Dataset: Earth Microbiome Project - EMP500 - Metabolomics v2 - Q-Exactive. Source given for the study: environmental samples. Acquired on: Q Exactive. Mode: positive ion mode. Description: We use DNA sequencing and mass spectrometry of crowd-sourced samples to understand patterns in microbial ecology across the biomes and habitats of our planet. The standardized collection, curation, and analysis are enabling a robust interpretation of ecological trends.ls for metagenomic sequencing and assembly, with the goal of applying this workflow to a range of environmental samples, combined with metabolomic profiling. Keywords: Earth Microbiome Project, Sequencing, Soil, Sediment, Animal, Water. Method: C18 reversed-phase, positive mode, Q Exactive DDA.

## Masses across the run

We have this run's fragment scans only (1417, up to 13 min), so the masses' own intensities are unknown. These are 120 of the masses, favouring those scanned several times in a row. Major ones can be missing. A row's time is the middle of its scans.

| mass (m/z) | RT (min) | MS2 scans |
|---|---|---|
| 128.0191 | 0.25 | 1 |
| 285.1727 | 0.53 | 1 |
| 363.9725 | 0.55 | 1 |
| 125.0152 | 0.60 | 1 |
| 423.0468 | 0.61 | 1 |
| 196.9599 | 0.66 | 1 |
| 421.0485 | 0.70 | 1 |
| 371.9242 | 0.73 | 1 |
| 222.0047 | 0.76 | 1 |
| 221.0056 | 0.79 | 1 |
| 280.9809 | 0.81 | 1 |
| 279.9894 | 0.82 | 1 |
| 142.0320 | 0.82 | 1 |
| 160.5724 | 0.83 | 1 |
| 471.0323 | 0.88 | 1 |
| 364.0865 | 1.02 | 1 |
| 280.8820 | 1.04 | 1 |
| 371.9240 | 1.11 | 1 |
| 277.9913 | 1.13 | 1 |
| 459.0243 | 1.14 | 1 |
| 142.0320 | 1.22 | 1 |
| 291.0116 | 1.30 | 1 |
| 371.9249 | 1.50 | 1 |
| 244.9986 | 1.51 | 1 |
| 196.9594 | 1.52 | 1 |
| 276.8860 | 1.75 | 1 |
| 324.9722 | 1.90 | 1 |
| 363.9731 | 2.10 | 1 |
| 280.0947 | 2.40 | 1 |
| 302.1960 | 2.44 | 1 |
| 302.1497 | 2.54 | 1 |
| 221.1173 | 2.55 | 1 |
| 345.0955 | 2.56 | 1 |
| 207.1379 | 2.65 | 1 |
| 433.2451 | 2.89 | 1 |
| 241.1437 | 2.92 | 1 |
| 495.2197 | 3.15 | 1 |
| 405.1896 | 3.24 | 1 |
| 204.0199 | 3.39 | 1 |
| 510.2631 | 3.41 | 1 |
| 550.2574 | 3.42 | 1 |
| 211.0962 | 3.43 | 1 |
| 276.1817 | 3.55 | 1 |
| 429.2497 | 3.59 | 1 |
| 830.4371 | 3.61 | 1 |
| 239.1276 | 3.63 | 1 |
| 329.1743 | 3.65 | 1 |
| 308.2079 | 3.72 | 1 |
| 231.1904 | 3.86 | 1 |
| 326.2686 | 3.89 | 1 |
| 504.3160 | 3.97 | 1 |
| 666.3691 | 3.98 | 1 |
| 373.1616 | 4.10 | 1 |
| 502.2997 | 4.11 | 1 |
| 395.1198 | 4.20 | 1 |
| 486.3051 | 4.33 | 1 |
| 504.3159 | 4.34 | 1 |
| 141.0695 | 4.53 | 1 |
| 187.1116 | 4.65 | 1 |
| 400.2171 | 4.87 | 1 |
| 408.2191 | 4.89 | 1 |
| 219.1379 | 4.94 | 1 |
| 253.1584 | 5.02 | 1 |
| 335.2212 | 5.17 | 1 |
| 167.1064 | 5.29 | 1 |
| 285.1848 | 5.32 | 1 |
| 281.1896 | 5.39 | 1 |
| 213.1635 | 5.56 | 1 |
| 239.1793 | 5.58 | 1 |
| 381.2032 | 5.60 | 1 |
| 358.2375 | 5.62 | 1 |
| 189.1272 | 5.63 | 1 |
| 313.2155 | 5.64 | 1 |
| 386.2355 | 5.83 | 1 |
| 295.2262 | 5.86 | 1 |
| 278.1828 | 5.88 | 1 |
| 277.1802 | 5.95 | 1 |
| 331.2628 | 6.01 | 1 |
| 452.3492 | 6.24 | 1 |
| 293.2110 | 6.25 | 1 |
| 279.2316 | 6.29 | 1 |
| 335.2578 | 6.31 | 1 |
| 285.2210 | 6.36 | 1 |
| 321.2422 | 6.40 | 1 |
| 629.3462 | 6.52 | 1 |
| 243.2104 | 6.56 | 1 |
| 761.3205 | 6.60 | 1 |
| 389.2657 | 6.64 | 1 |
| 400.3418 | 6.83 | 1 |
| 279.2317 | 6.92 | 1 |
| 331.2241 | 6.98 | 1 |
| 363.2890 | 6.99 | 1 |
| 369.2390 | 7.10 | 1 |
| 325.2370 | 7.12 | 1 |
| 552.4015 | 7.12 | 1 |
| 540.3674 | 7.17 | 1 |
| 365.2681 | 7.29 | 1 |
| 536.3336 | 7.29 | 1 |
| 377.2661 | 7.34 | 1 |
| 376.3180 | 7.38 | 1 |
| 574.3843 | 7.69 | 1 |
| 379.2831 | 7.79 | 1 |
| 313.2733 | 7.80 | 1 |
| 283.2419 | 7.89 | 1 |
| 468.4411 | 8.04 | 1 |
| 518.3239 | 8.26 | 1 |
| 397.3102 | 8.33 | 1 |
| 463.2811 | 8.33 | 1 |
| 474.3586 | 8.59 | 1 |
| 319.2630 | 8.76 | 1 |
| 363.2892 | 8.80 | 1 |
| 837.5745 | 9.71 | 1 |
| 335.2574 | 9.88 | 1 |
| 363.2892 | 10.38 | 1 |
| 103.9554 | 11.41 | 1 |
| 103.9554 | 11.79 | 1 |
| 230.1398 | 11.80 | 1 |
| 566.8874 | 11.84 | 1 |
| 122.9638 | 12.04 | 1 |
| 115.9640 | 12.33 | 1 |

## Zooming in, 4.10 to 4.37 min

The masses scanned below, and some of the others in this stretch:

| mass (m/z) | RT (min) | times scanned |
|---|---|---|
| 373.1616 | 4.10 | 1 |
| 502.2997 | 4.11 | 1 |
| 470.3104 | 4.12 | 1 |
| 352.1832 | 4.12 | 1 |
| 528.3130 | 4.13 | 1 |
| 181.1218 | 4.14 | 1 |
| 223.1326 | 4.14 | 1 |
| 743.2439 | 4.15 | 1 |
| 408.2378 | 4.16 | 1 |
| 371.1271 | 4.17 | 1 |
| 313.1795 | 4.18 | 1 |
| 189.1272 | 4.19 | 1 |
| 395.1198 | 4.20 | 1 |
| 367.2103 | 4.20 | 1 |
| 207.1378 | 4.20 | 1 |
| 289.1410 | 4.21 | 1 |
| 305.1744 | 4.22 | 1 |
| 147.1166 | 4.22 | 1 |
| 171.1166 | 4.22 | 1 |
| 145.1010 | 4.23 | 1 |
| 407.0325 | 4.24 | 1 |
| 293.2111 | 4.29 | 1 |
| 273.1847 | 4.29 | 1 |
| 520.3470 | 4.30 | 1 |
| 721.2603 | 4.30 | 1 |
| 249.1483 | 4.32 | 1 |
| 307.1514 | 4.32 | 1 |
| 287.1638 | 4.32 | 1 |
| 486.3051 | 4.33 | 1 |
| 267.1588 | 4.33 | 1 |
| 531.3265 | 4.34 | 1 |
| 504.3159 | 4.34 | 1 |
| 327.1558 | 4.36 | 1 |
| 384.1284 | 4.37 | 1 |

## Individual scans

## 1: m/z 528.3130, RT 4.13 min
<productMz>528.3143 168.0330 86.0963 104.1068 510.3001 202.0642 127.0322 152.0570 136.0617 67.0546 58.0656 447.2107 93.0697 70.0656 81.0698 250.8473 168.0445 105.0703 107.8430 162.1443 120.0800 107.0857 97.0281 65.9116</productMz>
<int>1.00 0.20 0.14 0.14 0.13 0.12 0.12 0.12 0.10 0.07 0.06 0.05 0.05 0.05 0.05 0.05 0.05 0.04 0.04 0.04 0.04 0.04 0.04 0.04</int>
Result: Ion formula probably C25H47NNaO9+. Another ion of the same compound would help confirm this.

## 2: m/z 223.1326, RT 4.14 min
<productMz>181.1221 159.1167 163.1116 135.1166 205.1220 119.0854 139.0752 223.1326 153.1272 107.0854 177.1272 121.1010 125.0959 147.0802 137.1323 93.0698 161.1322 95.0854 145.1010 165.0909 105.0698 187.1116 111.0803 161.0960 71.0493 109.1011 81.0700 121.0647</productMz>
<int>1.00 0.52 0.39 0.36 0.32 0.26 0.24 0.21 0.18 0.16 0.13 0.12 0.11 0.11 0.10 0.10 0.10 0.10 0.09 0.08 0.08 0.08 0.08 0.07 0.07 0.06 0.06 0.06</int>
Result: Composition C13H19O3+; not identified further. Estimated probability 1.00.
Peak formulas, by exact mass:
  71.0493: C4H7O+
  81.0700: C6H9+
  93.0698: C7H9+
  95.0854: C7H11+
  105.0698: C8H9+
  107.0854: C8H11+
  109.1011: C8H13+
  111.0803: C7H11O+
  119.0854: C9H11+
  121.0647: C8H9O+
  121.1010: C9H13+
  125.0959: C8H13O+ (C5H6O2 lost)
  135.1166: C10H15+ (C3H4O3 lost)
  137.1323: C10H17+ (C3H2O3 lost)
  139.0752: C8H11O2+ (C5H8O lost)
  145.1010: C11H13+ (C2H6O3 lost)
  147.0802: C10H11O+ (C3H8O2 lost)
  153.1272: C10H17O+ (C3H2O2 lost)
  159.1167: C12H15+ (CH2O2 + H2O lost)
  161.0960: C11H13O+ (C2H6O2 lost)
  161.1322: C12H17+ (CH2O3 lost)
  163.1116: C11H15O+ (C2H4O2 lost)
  165.0909: C10H13O2+ (C3H6O lost)
  177.1272: C12H17O+ (CH2O2 lost)
  181.1221: C11H17O2+ (C2H2O lost)
  187.1116: C13H15O+ (2 H2O lost)
  205.1220: C13H17O2+ (H2O lost)
  223.1326: precursor

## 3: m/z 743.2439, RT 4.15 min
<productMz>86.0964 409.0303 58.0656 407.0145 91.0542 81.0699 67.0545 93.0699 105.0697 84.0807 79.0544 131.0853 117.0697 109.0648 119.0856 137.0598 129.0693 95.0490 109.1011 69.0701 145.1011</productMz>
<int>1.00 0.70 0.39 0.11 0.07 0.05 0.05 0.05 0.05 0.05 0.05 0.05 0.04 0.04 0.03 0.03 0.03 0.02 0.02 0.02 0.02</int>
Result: Low-mass fragments fit 93.0699 C7H9+, 91.0542 C7H7+, 86.0964 C5H12N+, 81.0699 C6H9+, 67.0545 C5H7+, 58.0656 C3H8N+. Candidate ion formulas, none certain: C39H39N2O13+ 0.27.

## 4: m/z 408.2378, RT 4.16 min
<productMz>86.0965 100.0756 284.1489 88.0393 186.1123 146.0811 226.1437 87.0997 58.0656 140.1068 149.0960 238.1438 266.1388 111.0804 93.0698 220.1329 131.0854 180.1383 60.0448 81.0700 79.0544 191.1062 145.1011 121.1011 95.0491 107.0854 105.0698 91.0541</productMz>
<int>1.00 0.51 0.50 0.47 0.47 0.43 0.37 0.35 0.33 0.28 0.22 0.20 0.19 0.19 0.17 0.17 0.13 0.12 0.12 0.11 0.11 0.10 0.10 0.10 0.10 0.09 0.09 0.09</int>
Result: Ion formula probably C22H34NO6+. Estimated probability 0.69.
Peak formulas, by exact mass:
  58.0656: C3H8N+
  60.0448: C2H6NO+
  79.0544: C6H7+
  81.0700: C6H9+
  86.0965: C5H12N+
  88.0393: C3H6NO2+
  91.0541: C7H7+
  93.0698: C7H9+
  95.0491: C6H7O+
  100.0756: C5H10NO+
  105.0698: C8H9+
  107.0854: C8H11+
  111.0804: C7H11O+
  121.1011: C9H13+
  131.0854: C10H11+
  140.1068: C8H14NO+
  145.1011: C11H13+
  146.0811: C6H12NO3+
  149.0960: C10H13O+
  180.1383: C11H18NO+
  186.1123: C9H16NO3+
  191.1062: C12H15O2+
  220.1329: C13H18NO2+
  226.1437: C12H20NO3+
  238.1438: C13H20NO3+
  266.1388: C14H20NO4+
  284.1489: C14H22NO5+

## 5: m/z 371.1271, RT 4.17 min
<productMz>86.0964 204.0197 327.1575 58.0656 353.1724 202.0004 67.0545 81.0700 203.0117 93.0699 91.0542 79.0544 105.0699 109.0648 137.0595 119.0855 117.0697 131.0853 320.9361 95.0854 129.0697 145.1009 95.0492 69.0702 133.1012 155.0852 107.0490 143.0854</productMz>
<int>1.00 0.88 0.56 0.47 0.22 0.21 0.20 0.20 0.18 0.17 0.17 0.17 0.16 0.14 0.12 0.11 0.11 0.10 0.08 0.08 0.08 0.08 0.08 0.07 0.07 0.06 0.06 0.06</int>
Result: Low-mass fragments fit 155.0852 C12H11+, 145.1009 C11H13+, 143.0854 C11H11+, 133.1012 C10H13+, 131.0853 C10H11+, 129.0697 C10H9+, 119.0855 C9H11+, 117.0697 C9H9+, 109.0648 C7H9O+, 107.0490 C7H7O+, 105.0699 C8H9+, 95.0854 C7H11+, 95.0492 C6H7O+, 93.0699 C7H9+, 91.0542 C7H7+, 86.0964 C5H12N+, 81.0700 C6H9+, 79.0544 C6H7+, 69.0702 C5H9+, 67.0545 C5H7+, 58.0656 C3H8N+.

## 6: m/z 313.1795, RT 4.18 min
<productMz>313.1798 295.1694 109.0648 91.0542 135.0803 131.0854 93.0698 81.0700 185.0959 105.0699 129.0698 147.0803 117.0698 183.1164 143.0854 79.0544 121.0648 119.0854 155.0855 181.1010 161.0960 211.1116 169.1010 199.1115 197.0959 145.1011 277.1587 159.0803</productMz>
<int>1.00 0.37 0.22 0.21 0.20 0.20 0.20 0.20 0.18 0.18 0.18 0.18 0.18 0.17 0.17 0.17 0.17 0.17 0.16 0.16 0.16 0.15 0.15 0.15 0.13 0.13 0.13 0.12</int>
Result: Composition C20H25O3+; not identified further. Estimated probability 1.00.
Peak formulas, by exact mass:
  79.0544: C6H7+
  81.0700: C6H9+
  91.0542: C7H7+
  93.0698: C7H9+
  105.0699: C8H9+
  109.0648: C7H9O+
  117.0698: C9H9+
  119.0854: C9H11+
  121.0648: C8H9O+
  129.0698: C10H9+
  131.0854: C10H11+
  135.0803: C9H11O+
  143.0854: C11H11+
  145.1011: C11H13+
  147.0803: C10H11O+
  155.0855: C12H11+
  159.0803: C11H11O+
  161.0960: C11H13O+
  169.1010: C13H13+
  181.1010: C14H13+
  183.1164: C14H15+
  185.0959: C13H13O+
  197.0959: C14H13O+
  199.1115: C14H15O+
  211.1116: C15H15O+
  277.1587: C20H21O+ (2 H2O lost)
  295.1694: C20H23O2+ (H2O lost)
  313.1798: precursor

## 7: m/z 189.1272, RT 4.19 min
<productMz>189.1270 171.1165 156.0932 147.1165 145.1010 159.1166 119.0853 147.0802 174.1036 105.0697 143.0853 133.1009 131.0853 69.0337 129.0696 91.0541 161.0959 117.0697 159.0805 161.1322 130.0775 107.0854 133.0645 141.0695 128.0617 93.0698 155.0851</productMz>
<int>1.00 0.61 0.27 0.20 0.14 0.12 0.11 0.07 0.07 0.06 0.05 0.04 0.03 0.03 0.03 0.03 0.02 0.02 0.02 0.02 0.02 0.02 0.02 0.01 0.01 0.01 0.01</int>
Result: Composition C13H17O+; not identified further. Estimated probability 1.00.
Peak formulas, by exact mass:
  69.0337: C4H5O+
  91.0541: C7H7+ (C6H10O lost)
  105.0697: C8H9+ (C5H8O lost)
  119.0853: C9H11+ (C4H6O lost)
  129.0696: C10H9+ (C3H8O lost)
  131.0853: C10H11+ (C3H6O lost)
  133.1009: C10H13+ (C3H4O lost)
  143.0853: C11H11+ (C2H6O lost)
  145.1010: C11H13+ (C2H4O lost)
  147.0802: C10H11O+ (C3H6 lost)
  147.1165: C11H15+ (C2H2O lost)
  156.0932: C12H12+•
  159.1166: C12H15+ (CH2O lost)
  171.1165: C13H15+ (H2O lost)
  174.1036: C12H14O+•
  189.1270: precursor

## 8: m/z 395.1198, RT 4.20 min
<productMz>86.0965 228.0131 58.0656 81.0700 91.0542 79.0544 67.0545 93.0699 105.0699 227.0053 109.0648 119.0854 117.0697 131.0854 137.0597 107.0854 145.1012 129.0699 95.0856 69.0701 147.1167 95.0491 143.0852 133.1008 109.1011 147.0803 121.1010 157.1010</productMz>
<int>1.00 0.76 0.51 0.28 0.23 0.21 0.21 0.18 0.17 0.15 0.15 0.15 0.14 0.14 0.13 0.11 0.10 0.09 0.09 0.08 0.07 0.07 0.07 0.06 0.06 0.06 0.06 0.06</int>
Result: Low-mass fragments fit 157.1010 C12H13+, 147.1167 C11H15+, 145.1012 C11H13+, 143.0852 C11H11+, 137.0597 C8H9O2+, 133.1008 C10H13+, 131.0854 C10H11+, 129.0699 C10H9+, 121.1010 C9H13+, 119.0854 C9H11+, 117.0697 C9H9+, 109.1011 C8H13+, 109.0648 C7H9O+, 107.0854 C8H11+, 105.0699 C8H9+, 95.0856 C7H11+, 95.0491 C6H7O+, 93.0699 C7H9+, 91.0542 C7H7+, 86.0965 C5H12N+, 81.0700 C6H9+, 79.0544 C6H7+, 69.0701 C5H9+, 67.0545 C5H7+, 58.0656 C3H8N+. Candidate ion formulas, none certain: C16H19N4O8+ 0.46; C19H18F3N2O4+ 0.21; C22H17F2N2O3+ 0.10.

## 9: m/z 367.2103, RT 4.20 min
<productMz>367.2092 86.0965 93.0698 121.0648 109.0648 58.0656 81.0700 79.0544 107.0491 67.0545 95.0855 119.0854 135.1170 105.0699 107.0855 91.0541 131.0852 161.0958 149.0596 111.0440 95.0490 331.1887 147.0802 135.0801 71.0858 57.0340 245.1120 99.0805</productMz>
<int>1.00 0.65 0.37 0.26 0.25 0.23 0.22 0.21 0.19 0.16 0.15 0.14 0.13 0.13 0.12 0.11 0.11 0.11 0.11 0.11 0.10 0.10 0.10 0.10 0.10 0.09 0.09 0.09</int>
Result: Neutral losses: 2 H2O to 331.1887. Low-mass fragments fit 135.1170 C10H15+, 135.0801 C9H11O+, 131.0852 C10H11+, 121.0648 C8H9O+, 119.0854 C9H11+, 111.0440 C6H7O2+, 109.0648 C7H9O+, 107.0855 C8H11+, 107.0491 C7H7O+, 105.0699 C8H9+, 99.0805 C6H11O+, 95.0855 C7H11+, 95.0490 C6H7O+, 93.0698 C7H9+, 91.0541 C7H7+, 86.0965 C5H12N+, 81.0700 C6H9+, 79.0544 C6H7+, 71.0858 C5H11+, 67.0545 C5H7+, 58.0656 C3H8N+, 57.0340 C3H5O+.

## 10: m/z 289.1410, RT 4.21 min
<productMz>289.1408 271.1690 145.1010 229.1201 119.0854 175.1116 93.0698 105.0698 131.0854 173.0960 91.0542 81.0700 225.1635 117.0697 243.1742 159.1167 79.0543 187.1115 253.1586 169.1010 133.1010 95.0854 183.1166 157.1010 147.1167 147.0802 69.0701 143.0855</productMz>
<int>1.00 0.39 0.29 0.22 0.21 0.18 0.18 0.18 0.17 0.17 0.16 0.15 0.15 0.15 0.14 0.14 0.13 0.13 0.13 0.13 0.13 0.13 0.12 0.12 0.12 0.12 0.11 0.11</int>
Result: Ion C15H22NaO4+, likely [M+Na]+ of C15H22O4; structure open. Estimated probability 0.93.
Peak formulas, by exact mass:
  69.0701: C5H9+
  79.0543: C6H7+
  81.0700: C6H9+
  91.0542: C7H7+
  93.0698: C7H9+
  95.0854: C7H11+
  105.0698: C8H9+
  117.0697: C9H9+
  119.0854: C9H11+
  131.0854: C10H11+
  133.1010: C10H13+
  143.0855: C11H11+
  145.1010: C11H13+
  147.0802: C10H11O+
  147.1167: C11H15+
  157.1010: C12H13+
  159.1167: C12H15+
  169.1010: C13H13+
  173.0960: C12H13O+
  175.1116: C12H15O+
  183.1166: C14H15+
  187.1115: C13H15O+
  229.1201: C13H18NaO2+ (C2H4O2 lost)
  289.1408: precursor

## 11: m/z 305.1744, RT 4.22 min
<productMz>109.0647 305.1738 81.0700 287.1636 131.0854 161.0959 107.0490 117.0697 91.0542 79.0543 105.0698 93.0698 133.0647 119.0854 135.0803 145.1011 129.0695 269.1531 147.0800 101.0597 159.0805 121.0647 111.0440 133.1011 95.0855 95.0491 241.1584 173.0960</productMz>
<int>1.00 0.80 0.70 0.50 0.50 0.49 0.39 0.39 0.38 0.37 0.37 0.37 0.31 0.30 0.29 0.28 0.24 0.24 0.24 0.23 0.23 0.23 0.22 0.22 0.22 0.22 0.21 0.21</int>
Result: Composition C18H25O4+; not identified further. Estimated probability 1.00.
Peak formulas, by exact mass:
  79.0543: C6H7+
  81.0700: C6H9+
  91.0542: C7H7+
  93.0698: C7H9+
  95.0491: C6H7O+
  95.0855: C7H11+
  101.0597: C5H9O2+
  105.0698: C8H9+
  107.0490: C7H7O+
  109.0647: C7H9O+
  111.0440: C6H7O2+
  117.0697: C9H9+
  119.0854: C9H11+
  121.0647: C8H9O+
  129.0695: C10H9+
  131.0854: C10H11+
  133.0647: C9H9O+
  133.1011: C10H13+
  135.0803: C9H11O+
  145.1011: C11H13+
  147.0800: C10H11O+
  159.0805: C11H11O+
  161.0959: C11H13O+
  173.0960: C12H13O+
  241.1584: C17H21O+ (CH2O2 + H2O lost)
  269.1531: C18H21O2+ (2 H2O lost)
  287.1636: C18H23O3+ (H2O lost)
  305.1738: precursor

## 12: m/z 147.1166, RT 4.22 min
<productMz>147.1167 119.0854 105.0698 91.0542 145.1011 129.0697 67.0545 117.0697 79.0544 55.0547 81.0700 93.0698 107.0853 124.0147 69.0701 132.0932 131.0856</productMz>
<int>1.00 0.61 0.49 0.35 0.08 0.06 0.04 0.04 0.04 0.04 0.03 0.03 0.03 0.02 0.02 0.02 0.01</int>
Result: Composition C11H15+; not identified further. Estimated probability 1.00.
Peak formulas, by exact mass:
  55.0547: C4H7+ (C7H8 lost)
  67.0545: C5H7+ (C6H8 lost)
  79.0544: C6H7+ (C5H8 lost)
  81.0700: C6H9+ (C5H6 lost)
  91.0542: C7H7+ (C4H8 lost)
  93.0698: C7H9+ (C4H6 lost)
  105.0698: C8H9+ (C3H6 lost)
  107.0853: C8H11+ (C3H4 lost)
  117.0697: C9H9+ (C2H6 lost)
  119.0854: C9H11+ (C2H4 lost)
  147.1167: precursor

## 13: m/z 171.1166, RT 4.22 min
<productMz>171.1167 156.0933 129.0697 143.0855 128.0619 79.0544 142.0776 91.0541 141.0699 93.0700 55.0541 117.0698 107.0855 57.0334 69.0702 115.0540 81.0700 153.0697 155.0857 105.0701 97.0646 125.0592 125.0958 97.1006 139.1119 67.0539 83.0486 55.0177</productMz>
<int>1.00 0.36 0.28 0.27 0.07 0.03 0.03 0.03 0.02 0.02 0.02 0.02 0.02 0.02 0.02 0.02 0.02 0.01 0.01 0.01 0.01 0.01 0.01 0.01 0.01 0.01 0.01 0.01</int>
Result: Composition C13H15+; not identified further. Estimated probability 0.99.
Peak formulas, by exact mass:
  55.0541: C4H7+
  69.0702: C5H9+
  79.0544: C6H7+ (C7H8 lost)
  81.0700: C6H9+ (C7H6 lost)
  91.0541: C7H7+ (C6H8 lost)
  93.0700: C7H9+ (C6H6 lost)
  107.0855: C8H11+ (C5H4 lost)
  115.0540: C9H7+ (C4H8 lost)
  117.0698: C9H9+ (C4H6 lost)
  128.0619: C10H8+•
  129.0697: C10H9+ (C3H6 lost)
  141.0699: C11H9+ (C2H6 lost)
  143.0855: C11H11+ (C2H4 lost)
  156.0933: C12H12+•
  171.1167: precursor

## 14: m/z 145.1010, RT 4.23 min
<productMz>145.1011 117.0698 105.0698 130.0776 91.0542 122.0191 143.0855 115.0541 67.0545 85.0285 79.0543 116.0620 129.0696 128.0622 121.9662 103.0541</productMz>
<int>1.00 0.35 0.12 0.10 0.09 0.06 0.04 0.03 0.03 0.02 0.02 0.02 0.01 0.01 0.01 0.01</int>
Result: Composition C11H13+; not identified further. Estimated probability 1.00.
Peak formulas, by exact mass:
  67.0545: C5H7+ (C6H6 lost)
  79.0543: C6H7+ (C5H6 lost)
  91.0542: C7H7+ (C4H6 lost)
  105.0698: C8H9+ (C3H4 lost)
  115.0541: C9H7+ (C2H6 lost)
  117.0698: C9H9+ (C2H4 lost)
  130.0776: C10H10+•
  145.1011: precursor

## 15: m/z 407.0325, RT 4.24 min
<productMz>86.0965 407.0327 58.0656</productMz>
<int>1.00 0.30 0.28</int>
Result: Ion C15H25Br2N2O+, likely [M+H]+ of C15H24Br2N2O; structure open. Estimated probability 0.79.
Peak formulas, by exact mass:
  58.0656: C3H8N+
  86.0965: C5H12N+
  407.0327: precursor
Chance of each structure for C15H24Br2N2O [M+H]+:
  Aplysamine-1, CN(C)CCCOc1c(Br)cc(CCN(C)C)cc1Br (0.46)
  something else (0.54)

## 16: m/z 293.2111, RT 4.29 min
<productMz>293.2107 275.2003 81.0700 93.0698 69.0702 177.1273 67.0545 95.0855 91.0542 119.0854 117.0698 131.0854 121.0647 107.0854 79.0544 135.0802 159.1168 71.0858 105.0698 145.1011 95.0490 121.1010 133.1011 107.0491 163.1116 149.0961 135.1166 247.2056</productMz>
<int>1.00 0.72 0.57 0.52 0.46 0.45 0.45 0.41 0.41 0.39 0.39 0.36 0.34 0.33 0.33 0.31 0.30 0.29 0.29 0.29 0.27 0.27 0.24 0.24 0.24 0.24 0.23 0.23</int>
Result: Composition C18H29O3+; not identified further. Estimated probability 1.00.
Peak formulas, by exact mass:
  67.0545: C5H7+
  69.0702: C5H9+
  71.0858: C5H11+
  79.0544: C6H7+
  81.0700: C6H9+
  91.0542: C7H7+
  93.0698: C7H9+
  95.0490: C6H7O+
  95.0855: C7H11+
  105.0698: C8H9+
  107.0491: C7H7O+
  107.0854: C8H11+
  117.0698: C9H9+
  119.0854: C9H11+
  121.0647: C8H9O+
  121.1010: C9H13+
  131.0854: C10H11+
  133.1011: C10H13+
  135.0802: C9H11O+
  135.1166: C10H15+
  145.1011: C11H13+
  149.0961: C10H13O+
  159.1168: C12H15+
  163.1116: C11H15O+
  177.1273: C12H17O+
  247.2056: C17H27O+ (CH2O2 lost)
  275.2003: C18H27O2+ (H2O lost)
  293.2107: precursor

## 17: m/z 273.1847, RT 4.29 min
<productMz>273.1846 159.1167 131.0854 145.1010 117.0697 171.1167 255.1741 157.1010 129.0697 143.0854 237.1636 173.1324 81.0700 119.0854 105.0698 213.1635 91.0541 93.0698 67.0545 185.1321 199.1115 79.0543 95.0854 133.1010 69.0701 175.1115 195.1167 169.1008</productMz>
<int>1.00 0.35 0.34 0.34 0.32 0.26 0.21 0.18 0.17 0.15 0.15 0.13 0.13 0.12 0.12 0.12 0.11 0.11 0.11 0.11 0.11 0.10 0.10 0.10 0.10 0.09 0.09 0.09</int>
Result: Composition C18H25O2+; not identified further. Estimated probability 1.00.
Peak formulas, by exact mass:
  67.0545: C5H7+
  69.0701: C5H9+
  79.0543: C6H7+
  81.0700: C6H9+
  91.0541: C7H7+
  93.0698: C7H9+
  95.0854: C7H11+
  105.0698: C8H9+
  117.0697: C9H9+
  119.0854: C9H11+
  129.0697: C10H9+
  131.0854: C10H11+
  133.1010: C10H13+
  143.0854: C11H11+
  145.1010: C11H13+
  157.1010: C12H13+
  159.1167: C12H15+
  169.1008: C13H13+
  171.1167: C13H15+
  173.1324: C13H17+
  175.1115: C12H15O+ (C6H10O lost)
  185.1321: C14H17+ (C4H8O2 lost)
  195.1167: C15H15+
  199.1115: C14H15O+ (C4H10O lost)
  213.1635: C16H21+ (C2H4O2 lost)
  237.1636: C18H21+ (2 H2O lost)
  255.1741: C18H23O+ (H2O lost)
  273.1846: precursor

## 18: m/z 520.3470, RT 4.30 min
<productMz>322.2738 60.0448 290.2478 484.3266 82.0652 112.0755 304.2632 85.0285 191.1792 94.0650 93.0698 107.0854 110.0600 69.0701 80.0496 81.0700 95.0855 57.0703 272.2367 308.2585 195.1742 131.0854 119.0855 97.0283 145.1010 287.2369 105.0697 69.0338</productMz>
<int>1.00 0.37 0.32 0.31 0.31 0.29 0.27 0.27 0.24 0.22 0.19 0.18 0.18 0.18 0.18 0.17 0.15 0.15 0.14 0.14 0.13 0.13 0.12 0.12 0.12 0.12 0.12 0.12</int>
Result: Ion formula probably C26H50NO9+. A better scan would help confirm this. Estimated probability 0.71.
Peak formulas, by exact mass:
  57.0703: C4H9+
  60.0448: C2H6NO+
  69.0338: C4H5O+
  69.0701: C5H9+
  80.0496: C5H6N+
  81.0700: C6H9+
  82.0652: C5H8N+
  85.0285: C4H5O2+
  93.0698: C7H9+
  94.0650: C6H8N+
  95.0855: C7H11+
  97.0283: C5H5O2+
  105.0697: C8H9+
  107.0854: C8H11+
  110.0600: C6H8NO+
  112.0755: C6H10NO+
  119.0855: C9H11+
  131.0854: C10H11+
  145.1010: C11H13+
  191.1792: C14H23+
  195.1742: C13H23O+
  272.2367: C19H30N+
  308.2585: C19H34NO2+
  322.2738: C20H36NO2+
  484.3266: C26H46NO7+ (2 H2O lost)

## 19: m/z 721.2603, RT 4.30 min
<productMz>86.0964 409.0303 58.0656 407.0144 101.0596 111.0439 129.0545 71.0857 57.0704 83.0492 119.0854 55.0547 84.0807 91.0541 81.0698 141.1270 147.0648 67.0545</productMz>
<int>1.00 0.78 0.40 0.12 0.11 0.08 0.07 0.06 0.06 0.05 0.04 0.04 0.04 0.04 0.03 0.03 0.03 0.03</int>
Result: Low-mass fragments fit 129.0545 C6H9O3+, 111.0439 C6H7O2+, 101.0596 C5H9O2+, 86.0964 C5H12N+, 83.0492 C5H7O+, 71.0857 C5H11+, 58.0656 C3H8N+. Candidate ion formulas, none certain: C37H41N2O13+ 0.18.

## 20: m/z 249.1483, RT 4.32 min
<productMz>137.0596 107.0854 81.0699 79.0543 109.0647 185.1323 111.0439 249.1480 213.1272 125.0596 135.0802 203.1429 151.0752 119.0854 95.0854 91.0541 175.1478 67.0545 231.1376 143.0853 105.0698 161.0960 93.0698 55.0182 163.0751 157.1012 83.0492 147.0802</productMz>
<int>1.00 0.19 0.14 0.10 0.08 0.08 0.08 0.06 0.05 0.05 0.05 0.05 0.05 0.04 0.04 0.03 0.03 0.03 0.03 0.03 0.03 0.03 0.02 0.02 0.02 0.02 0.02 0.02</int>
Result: Composition C15H21O3+; not identified further. Estimated probability 1.00.
Peak formulas, by exact mass:
  79.0543: C6H7+
  81.0699: C6H9+
  107.0854: C8H11+
  109.0647: C7H9O+
  111.0439: C6H7O2+
  119.0854: C9H11+
  125.0596: C7H9O2+
  135.0802: C9H11O+
  137.0596: C8H9O2+
  151.0752: C9H11O2+ (C6H10O lost)
  185.1323: C14H17+ (CH2O2 + H2O lost)
  203.1429: C14H19O+ (CH2O2 lost)
  213.1272: C15H17O+ (2 H2O lost)
  249.1480: precursor

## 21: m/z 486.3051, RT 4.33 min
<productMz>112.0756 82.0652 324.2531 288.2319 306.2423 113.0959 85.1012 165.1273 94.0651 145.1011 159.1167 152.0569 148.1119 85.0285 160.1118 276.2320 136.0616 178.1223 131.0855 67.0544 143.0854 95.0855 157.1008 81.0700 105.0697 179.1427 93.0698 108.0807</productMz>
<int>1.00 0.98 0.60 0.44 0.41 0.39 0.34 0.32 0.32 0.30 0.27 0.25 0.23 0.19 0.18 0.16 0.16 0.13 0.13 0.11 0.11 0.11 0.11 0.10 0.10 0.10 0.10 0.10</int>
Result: Ion formula probably C25H44NO8+. Estimated probability 0.54.
Peak formulas, by exact mass:
  67.0544: C5H7+
  81.0700: C6H9+
  82.0652: C5H8N+
  85.0285: C4H5O2+
  85.1012: C6H13+
  93.0698: C7H9+
  94.0651: C6H8N+
  95.0855: C7H11+
  105.0697: C8H9+
  108.0807: C7H10N+
  112.0756: C6H10NO+
  113.0959: C7H13O+
  131.0855: C10H11+
  143.0854: C11H11+
  145.1011: C11H13+
  148.1119: C10H14N+
  157.1008: C12H13+
  159.1167: C12H15+
  160.1118: C11H14N+
  165.1273: C11H17O+
  178.1223: C11H16NO+
  179.1427: C12H19O+
  276.2320: C18H30NO+
  288.2319: C19H30NO+
  306.2423: C19H32NO2+
  324.2531: C19H34NO3+

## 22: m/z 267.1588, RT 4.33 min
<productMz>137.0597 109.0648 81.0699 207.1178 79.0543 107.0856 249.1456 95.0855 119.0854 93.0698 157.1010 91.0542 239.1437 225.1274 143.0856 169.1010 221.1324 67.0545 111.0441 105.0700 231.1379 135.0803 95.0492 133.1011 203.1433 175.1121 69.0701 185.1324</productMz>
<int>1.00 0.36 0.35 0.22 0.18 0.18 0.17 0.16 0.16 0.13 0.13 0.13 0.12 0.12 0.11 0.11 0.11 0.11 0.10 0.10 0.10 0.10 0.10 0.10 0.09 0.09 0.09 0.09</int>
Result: Composition C15H23O4+; not identified further. Estimated probability 0.99.
Peak formulas, by exact mass:
  67.0545: C5H7+
  69.0701: C5H9+
  79.0543: C6H7+
  81.0699: C6H9+
  91.0542: C7H7+
  93.0698: C7H9+
  95.0492: C6H7O+
  95.0855: C7H11+
  105.0700: C8H9+
  107.0856: C8H11+
  109.0648: C7H9O+
  111.0441: C6H7O2+
  119.0854: C9H11+
  133.1011: C10H13+
  135.0803: C9H11O+
  137.0597: C8H9O2+
  143.0856: C11H11+
  157.1010: C12H13+
  169.1010: C13H13+
  175.1121: C12H15O+ (C3H8O3 lost)
  185.1324: C14H17+
  203.1433: C14H19O+ (CH2O2 + H2O lost)
  231.1379: C15H19O2+ (2 H2O lost)

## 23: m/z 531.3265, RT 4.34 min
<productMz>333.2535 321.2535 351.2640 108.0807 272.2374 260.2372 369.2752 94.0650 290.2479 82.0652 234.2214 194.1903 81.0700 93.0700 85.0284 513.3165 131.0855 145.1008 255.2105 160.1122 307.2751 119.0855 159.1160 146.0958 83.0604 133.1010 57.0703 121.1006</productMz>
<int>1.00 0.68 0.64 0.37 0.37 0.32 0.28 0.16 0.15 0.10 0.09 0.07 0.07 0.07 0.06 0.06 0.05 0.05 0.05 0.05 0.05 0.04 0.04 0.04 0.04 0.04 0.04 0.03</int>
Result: Ion formula probably C26H47N2O9+. Estimated probability 0.55.
Peak formulas, by exact mass:
  81.0700: C6H9+
  82.0652: C5H8N+
  85.0284: C4H5O2+
  93.0700: C7H9+
  94.0650: C6H8N+
  108.0807: C7H10N+
  119.0855: C9H11+
  131.0855: C10H11+
  145.1008: C11H13+
  146.0958: C10H12N+
  159.1160: C12H15+
  160.1122: C11H14N+
  194.1903: C13H24N+
  234.2214: C16H28N+
  255.2105: C19H27+
  260.2372: C18H30N+
  272.2374: C19H30N+
  290.2479: C19H32NO+
  307.2751: C19H35N2O+
  321.2535: C19H33N2O2+
  333.2535: C20H33N2O2+
  351.2640: C20H35N2O3+
  369.2752: C20H37N2O4+
  513.3165: C26H45N2O8+ (H2O lost)

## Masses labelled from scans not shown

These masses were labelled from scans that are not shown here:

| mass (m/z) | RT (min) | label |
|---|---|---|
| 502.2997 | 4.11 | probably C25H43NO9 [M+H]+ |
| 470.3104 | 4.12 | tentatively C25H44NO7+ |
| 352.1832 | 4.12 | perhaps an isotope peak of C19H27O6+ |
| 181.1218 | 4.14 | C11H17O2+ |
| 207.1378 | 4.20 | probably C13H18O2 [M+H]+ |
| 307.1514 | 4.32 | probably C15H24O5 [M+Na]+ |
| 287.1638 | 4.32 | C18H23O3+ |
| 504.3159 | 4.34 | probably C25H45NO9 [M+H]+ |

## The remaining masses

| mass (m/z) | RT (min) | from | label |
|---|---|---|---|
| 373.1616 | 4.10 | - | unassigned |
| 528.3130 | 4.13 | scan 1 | tentatively C25H47NNaO9+ |
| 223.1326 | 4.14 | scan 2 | C13H19O3+ |
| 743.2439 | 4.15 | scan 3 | unassigned |
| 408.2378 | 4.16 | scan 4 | tentatively C22H34NO6+ |
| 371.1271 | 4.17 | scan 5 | unassigned |
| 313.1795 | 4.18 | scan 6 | C20H25O3+ |
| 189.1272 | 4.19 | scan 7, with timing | probably [M+H-H2O]+ of the molecule that gives 207.1378 (C13H18O2) |
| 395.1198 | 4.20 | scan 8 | unassigned |
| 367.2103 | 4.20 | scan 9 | unassigned |
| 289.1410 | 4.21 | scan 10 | probably C15H22O4 [M+Na]+ |
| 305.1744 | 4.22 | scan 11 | C18H25O4+ |
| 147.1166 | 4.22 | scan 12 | C11H15+ |
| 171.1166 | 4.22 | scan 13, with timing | probably [M+H-2H2O]+ of the molecule that gives 207.1378 (C13H18O2) |
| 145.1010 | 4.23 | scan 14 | C11H13+ |
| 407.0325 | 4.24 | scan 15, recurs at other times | probably C15H24Br2N2O [M+H]+ (perhaps background, or a peak's tail) |
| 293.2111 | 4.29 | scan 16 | C18H29O3+ |
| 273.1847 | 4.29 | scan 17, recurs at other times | C18H25O2+ (perhaps background, or a peak's tail) |
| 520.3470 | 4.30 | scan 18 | tentatively C26H50NO9+ |
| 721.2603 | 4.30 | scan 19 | unassigned |
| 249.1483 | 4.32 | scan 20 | C15H21O3+ |
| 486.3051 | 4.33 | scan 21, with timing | probably [M+H-H2O]+ of the molecule that gives 504.3159 (C25H45NO9) |
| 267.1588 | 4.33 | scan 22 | C15H23O4+ |
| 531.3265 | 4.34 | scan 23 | tentatively C26H47N2O9+ |
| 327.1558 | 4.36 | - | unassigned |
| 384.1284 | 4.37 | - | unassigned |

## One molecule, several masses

- At 4.20 min, 3 masses probably come from one molecule, C13H18O2: 207.1378 [M+H]+, 189.1272 [M+H-H2O]+ and 171.1166 [M+H-2H2O]+.
- At 4.34 min, 2 masses probably come from one molecule, C25H45NO9: 504.3159 [M+H]+ and 486.3051 [M+H-H2O]+.